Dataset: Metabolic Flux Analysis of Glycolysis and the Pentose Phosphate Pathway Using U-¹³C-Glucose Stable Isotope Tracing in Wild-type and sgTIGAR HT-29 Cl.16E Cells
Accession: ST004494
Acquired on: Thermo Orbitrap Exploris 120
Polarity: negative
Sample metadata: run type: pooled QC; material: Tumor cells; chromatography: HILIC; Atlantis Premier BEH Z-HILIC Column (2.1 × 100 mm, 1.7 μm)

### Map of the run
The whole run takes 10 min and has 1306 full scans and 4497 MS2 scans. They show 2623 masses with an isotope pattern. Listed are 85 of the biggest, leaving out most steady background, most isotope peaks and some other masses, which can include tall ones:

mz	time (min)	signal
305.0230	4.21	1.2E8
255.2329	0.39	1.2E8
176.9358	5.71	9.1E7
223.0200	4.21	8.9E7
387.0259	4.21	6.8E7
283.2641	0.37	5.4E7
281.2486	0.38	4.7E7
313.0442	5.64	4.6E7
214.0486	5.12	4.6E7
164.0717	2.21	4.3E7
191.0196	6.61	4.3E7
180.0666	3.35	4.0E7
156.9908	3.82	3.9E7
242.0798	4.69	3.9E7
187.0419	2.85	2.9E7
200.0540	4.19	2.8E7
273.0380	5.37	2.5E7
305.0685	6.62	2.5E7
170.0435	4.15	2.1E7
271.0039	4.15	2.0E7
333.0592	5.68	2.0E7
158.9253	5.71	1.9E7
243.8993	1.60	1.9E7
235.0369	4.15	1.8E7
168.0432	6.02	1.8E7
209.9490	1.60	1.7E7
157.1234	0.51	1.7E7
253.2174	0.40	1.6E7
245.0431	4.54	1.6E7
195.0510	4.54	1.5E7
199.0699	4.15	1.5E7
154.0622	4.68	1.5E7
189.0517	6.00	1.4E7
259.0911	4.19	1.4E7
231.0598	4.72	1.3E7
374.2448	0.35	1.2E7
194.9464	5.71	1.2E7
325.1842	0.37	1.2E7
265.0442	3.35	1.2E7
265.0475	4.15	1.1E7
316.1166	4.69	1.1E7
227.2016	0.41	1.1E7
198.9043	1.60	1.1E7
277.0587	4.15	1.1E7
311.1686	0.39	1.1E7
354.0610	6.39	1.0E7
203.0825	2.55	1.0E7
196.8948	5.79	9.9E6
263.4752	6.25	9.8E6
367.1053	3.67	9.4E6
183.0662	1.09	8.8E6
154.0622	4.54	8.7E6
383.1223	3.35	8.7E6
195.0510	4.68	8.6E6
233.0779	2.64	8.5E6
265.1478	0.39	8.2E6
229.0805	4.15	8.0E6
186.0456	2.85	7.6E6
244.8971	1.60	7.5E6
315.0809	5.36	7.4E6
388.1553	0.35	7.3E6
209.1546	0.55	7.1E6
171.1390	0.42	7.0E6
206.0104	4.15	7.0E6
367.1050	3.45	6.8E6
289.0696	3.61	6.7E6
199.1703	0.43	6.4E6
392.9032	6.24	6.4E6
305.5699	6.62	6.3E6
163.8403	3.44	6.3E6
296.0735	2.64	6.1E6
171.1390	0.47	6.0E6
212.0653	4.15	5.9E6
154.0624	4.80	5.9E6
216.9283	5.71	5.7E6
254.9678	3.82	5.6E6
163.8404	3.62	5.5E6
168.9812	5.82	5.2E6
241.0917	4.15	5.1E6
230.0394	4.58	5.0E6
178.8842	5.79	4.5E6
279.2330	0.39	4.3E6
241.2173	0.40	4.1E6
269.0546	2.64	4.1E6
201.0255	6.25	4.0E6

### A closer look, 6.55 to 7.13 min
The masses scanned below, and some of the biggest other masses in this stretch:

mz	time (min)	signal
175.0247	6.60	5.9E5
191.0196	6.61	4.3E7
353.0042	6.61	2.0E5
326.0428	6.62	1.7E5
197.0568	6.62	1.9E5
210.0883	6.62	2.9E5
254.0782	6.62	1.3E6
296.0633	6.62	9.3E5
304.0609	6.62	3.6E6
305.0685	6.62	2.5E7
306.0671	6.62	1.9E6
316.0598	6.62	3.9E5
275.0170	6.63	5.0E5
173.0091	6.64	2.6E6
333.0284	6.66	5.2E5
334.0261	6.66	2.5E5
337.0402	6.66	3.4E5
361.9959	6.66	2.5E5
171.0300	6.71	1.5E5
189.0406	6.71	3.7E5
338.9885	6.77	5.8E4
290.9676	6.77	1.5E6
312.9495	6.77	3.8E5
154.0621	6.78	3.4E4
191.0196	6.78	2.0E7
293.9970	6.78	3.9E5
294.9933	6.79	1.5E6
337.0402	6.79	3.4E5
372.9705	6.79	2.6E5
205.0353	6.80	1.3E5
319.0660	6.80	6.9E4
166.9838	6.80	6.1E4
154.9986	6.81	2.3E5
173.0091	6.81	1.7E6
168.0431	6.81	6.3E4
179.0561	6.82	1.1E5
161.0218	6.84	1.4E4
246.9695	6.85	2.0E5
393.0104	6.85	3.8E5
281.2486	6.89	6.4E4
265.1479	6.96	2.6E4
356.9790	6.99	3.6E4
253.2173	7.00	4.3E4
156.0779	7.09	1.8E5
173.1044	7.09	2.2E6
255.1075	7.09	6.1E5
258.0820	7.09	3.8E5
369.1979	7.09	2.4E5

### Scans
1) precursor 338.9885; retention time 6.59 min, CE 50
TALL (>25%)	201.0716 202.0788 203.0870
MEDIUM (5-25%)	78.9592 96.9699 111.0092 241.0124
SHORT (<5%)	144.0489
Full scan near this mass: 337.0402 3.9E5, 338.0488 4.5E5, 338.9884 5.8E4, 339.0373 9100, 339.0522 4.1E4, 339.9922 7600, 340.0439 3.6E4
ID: Best ion formula, uncertain: C6H13O12P2-. Much of the strong signal is not assigned to this ion.

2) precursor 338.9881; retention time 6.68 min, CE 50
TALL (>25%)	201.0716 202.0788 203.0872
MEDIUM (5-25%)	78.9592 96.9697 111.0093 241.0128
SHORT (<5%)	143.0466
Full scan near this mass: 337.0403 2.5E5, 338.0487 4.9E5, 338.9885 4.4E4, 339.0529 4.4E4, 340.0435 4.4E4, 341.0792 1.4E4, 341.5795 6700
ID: Best ion formula, uncertain: C6H13O12P2-. Much of the strong signal is not assigned to this ion.

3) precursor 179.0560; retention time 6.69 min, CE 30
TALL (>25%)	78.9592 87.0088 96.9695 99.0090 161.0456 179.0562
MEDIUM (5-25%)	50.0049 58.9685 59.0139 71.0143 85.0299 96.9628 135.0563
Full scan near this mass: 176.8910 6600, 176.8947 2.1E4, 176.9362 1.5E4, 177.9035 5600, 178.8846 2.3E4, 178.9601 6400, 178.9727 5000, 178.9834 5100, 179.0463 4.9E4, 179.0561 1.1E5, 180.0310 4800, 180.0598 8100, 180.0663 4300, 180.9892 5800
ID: Composition C6H11O6-; not identified further.

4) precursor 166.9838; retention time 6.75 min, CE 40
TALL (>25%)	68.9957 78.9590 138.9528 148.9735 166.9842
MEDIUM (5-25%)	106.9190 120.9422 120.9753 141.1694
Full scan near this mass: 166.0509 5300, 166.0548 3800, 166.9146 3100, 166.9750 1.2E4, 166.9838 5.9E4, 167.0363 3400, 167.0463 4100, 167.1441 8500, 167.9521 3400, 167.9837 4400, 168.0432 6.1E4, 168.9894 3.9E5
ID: Likely inorganic or metal-containing ion.

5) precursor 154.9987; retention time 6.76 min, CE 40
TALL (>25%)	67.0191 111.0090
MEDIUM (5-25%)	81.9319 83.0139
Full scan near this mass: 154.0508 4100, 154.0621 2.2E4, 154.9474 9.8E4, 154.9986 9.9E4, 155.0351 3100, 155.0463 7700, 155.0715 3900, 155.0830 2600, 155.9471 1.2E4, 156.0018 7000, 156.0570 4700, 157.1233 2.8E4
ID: C6H3O5-; most likely C6H4O5 as [M-H]-. No structure assigned.
Ranked candidates for C6H4O5 [M-H]-:
- 2,5-Furandicarboxylic acid, O=C(O)c1ccc(C(=O)O)o1: 27%
- 2-hydroxy-6-oxopyran-4-carboxylic acid, O=C(O)c1cc(O)oc(=O)c1: 21%
- 2,6-dioxo-3H-pyran-3-carboxylic acid, O=C1C=CC(C(=O)O)C(=O)O1: 7%
- 2-(2,5-dioxofuran-3-yl)acetic acid, O=C(O)CC1=CC(=O)OC1=O: 7%
- not listed: 38%
Fragment ions:
- m/z 67.0191 C4H3O- (C2O4 lost)
- m/z 83.0139 C4H3O2- (C2O3 lost)
- m/z 111.0090 C5H3O3- (CO2 lost)

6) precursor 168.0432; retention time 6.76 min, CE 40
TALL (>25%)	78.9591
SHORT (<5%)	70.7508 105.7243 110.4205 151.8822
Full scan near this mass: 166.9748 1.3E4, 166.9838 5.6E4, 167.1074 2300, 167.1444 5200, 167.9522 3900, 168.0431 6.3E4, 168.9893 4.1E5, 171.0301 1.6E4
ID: C4H11NO4P-; most likely C4H12NO4P as [M-H]-. No structure assigned. A better scan would help confirm this.
Ranked candidates for C4H12NO4P [M-H]-:
- Demanyl phosphate, CN(C)CCOP(=O)(O)O: 34%
- (2-amino-2-methylpropyl) dihydrogen phosphate, CC(C)(N)COP(=O)(O)O: 4%
- not listed: 62%
Fragment ions:
- m/z 78.9591 O3P- (C4H11NO lost)

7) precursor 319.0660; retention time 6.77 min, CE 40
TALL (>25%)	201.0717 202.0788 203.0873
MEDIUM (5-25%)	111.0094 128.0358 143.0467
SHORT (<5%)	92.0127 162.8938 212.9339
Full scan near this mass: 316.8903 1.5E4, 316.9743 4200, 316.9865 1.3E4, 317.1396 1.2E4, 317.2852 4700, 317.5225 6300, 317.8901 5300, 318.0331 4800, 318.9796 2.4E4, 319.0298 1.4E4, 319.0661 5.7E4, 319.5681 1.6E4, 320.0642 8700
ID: Small ions: 143.0467 C5H7N2O3-, 128.0358 C5H6NO3-.

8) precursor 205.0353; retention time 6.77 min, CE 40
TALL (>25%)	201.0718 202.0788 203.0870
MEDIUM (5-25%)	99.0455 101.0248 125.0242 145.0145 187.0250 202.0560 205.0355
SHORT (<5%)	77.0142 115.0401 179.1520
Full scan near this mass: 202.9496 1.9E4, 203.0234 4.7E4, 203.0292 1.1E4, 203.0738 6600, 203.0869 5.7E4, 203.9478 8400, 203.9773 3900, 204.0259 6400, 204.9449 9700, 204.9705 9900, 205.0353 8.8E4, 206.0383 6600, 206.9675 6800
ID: Composition C7H9O7-; not identified further. Much of the strong signal is not assigned to this ion.

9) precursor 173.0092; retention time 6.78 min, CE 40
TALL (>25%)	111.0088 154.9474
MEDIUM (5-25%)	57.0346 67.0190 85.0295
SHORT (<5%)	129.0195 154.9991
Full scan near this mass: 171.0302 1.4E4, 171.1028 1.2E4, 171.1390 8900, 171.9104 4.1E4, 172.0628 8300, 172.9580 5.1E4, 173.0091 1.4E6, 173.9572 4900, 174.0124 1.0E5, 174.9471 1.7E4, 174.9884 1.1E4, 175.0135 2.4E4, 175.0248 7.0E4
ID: C6H5O6-; most likely C6H6O6 as [M-H]-. No structure assigned. Likely class: Carboxylic acids and derivatives.
Fragment ions:
- m/z 57.0346 C3H5O-
- m/z 67.0190 C4H3O-
- m/z 85.0295 C4H5O2- (C2O4 lost)
- m/z 111.0088 C5H3O3- (CH2O3 lost)

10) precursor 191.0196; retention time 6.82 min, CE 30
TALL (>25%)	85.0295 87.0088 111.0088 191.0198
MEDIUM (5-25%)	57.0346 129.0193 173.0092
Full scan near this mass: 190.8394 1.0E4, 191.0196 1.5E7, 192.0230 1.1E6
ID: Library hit: Citric acid; C6H8O7; [M-H]-; O=C(O)CC(O)(CC(=O)O)C(=O)O. Regioisomers cannot be ruled out by MS2.
Fragment ions:
- m/z 57.0346 C3H5O-
- m/z 85.0295 C4H5O2-
- m/z 87.0088 C3H3O3-
- m/z 111.0088 C5H3O3- (CH4O4 lost)
- m/z 129.0193 C5H5O4- (CH2O3 lost)
- m/z 173.0092 C6H5O6- (H2O lost)
- m/z 191.0198 C6H7O7- precursor

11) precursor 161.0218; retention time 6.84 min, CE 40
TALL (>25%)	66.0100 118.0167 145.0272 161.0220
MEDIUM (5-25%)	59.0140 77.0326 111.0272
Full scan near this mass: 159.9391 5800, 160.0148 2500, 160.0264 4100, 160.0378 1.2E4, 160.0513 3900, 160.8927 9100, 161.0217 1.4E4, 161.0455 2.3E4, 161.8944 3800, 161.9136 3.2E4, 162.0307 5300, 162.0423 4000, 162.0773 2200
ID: C5HN6O-; most likely C5H2N6O as [M-H]-. No structure assigned. The spectrum may be mixed.

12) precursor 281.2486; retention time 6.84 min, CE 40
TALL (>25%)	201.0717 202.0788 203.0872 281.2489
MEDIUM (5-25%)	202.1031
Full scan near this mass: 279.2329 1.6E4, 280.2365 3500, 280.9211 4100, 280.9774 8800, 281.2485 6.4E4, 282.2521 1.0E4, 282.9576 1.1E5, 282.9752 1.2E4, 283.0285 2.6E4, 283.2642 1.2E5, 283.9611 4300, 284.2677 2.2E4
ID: Composition C18H33O2-; not identified further. Much of the strong signal is not assigned to this ion.

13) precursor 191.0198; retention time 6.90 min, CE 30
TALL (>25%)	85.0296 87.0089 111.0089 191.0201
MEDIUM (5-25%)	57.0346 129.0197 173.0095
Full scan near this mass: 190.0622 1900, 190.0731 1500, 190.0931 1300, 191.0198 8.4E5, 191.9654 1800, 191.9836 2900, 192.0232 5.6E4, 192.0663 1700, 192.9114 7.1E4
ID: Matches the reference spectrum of Citric acid. Formula C6H8O7, ion [M-H]-, structure O=C(O)CC(O)(CC(=O)O)C(=O)O. Compound class: Organic acids and derivatives > Carboxylic acids and derivatives.
Fragment ions:
- m/z 57.0346 C3H5O-
- m/z 85.0296 C4H5O2-
- m/z 87.0089 C3H3O3-
- m/z 111.0089 C5H3O3- (CH4O4 lost)
- m/z 129.0197 C5H5O4- (CH2O3 lost)
- m/z 173.0095 C6H5O6- (H2O lost)
- m/z 191.0201 C6H7O7- precursor

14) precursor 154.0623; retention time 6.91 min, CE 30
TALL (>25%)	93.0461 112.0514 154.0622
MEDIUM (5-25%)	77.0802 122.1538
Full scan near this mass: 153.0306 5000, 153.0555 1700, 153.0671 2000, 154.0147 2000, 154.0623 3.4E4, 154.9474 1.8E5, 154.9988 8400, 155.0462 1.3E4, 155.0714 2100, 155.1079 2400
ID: Composition C6H8N3O2-; not identified further.
Fragment ions:
- m/z 93.0461 C5H5N2- (CH3NO2 lost)
- m/z 112.0514 C4H6N3O- (C2H2O lost)
- m/z 154.0622 C6H8N3O2- precursor

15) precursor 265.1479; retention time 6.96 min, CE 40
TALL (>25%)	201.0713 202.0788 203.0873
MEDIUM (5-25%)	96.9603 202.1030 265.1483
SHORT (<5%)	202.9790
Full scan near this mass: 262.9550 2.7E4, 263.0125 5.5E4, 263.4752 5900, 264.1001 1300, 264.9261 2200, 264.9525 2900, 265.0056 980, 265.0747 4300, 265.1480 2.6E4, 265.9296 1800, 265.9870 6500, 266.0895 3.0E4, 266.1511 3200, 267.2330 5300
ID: Composition C12H25O4S-; not identified further. Much of the strong signal is not assigned to this ion.

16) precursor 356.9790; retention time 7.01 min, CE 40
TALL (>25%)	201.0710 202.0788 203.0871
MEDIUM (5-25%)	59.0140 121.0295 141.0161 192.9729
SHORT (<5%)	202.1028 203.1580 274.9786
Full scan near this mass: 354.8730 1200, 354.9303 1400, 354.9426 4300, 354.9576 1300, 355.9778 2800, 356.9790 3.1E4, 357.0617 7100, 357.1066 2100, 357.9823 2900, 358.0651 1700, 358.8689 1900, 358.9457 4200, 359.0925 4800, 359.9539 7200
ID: Small ions: 59.0140 C2H3O2-. Candidate ion formulas, none certain: C17H11BrClN2- 0.30.

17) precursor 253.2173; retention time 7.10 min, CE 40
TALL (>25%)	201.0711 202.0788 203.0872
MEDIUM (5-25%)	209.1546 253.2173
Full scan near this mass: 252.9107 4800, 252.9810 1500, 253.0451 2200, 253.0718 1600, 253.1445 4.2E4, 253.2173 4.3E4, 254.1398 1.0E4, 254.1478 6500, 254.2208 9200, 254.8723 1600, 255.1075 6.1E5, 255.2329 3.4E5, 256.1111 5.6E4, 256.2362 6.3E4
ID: C16H29O2-; most likely C16H30O2 as [M-H]-. No structure assigned. Much of the strong signal is not assigned to this ion. The spectrum may be mixed.

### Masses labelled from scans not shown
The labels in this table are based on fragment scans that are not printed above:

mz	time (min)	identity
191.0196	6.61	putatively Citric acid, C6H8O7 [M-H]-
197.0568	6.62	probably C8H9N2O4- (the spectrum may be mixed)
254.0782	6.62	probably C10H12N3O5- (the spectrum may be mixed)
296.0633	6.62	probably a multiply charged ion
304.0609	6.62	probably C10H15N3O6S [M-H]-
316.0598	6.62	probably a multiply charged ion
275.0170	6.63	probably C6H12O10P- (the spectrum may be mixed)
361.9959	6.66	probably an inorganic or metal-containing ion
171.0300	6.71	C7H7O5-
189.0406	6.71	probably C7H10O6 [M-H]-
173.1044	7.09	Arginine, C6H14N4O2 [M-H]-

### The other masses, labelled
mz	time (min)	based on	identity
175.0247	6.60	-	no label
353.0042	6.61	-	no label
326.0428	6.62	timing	probably [M+Na-2H]- of the molecule that gives 304.0609 (C10H15N3O6S)
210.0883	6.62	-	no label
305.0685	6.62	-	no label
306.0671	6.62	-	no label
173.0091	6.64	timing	probably [M-H-H2O]- of the molecule that gives 191.0196 (putatively Citric acid)
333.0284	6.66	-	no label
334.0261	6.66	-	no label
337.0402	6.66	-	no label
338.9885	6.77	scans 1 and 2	tentatively C6H13O12P2- (the spectrum may be mixed)
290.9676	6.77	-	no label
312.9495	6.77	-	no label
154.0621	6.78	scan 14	C6H8N3O2-
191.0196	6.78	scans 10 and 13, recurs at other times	putatively Citric acid, C6H8O7 [M-H]- (perhaps background, or a peak's tail)
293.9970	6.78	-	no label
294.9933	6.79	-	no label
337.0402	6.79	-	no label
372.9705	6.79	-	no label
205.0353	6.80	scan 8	probably C7H9O7- (the spectrum may be mixed)
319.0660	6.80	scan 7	no label
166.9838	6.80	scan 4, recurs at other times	probably an inorganic or metal-containing ion (perhaps background, or a peak's tail)
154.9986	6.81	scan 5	probably C6H4O5 [M-H]-
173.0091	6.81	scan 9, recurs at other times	probably C6H6O6 [M-H]- (perhaps background, or a peak's tail)
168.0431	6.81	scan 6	probably C4H12NO4P [M-H]-
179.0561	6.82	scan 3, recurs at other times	probably C6H11O6- (perhaps background, or a peak's tail)
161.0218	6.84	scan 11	probably C5H2N6O [M-H]- (the spectrum may be mixed)
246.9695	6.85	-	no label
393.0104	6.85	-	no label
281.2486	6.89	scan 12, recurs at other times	probably C18H33O2- (the spectrum may be mixed) (perhaps background, or a peak's tail)
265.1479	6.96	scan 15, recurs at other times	probably C12H25O4S- (the spectrum may be mixed) (perhaps background, or a peak's tail)
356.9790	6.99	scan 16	no label
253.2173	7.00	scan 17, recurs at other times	probably C16H30O2 [M-H]- (the spectrum may be mixed) (perhaps background, or a peak's tail)
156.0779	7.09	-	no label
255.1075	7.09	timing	probably [M-H+CH3COONa]- of the molecule that gives 173.1044 (Arginine)
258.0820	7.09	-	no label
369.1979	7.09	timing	probably [2M+Na-2H]- of the molecule that gives 173.1044 (Arginine)

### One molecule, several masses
- At 6.61 min, 2 masses probably come from one molecule, putatively Citric acid (C6H8O7): 191.0196 [M-H]- and 173.0091 [M-H-H2O]-.
- At 6.62 min, 2 masses probably come from one molecule, C10H15N3O6S: 304.0609 [M-H]- and 326.0428 [M+Na-2H]-.
- At 7.09 min, 3 masses probably come from one molecule, Arginine (C6H14N4O2): 173.1044 [M-H]-, 255.1075 [M-H+CH3COONa]- and 369.1979 [2M+Na-2H]-.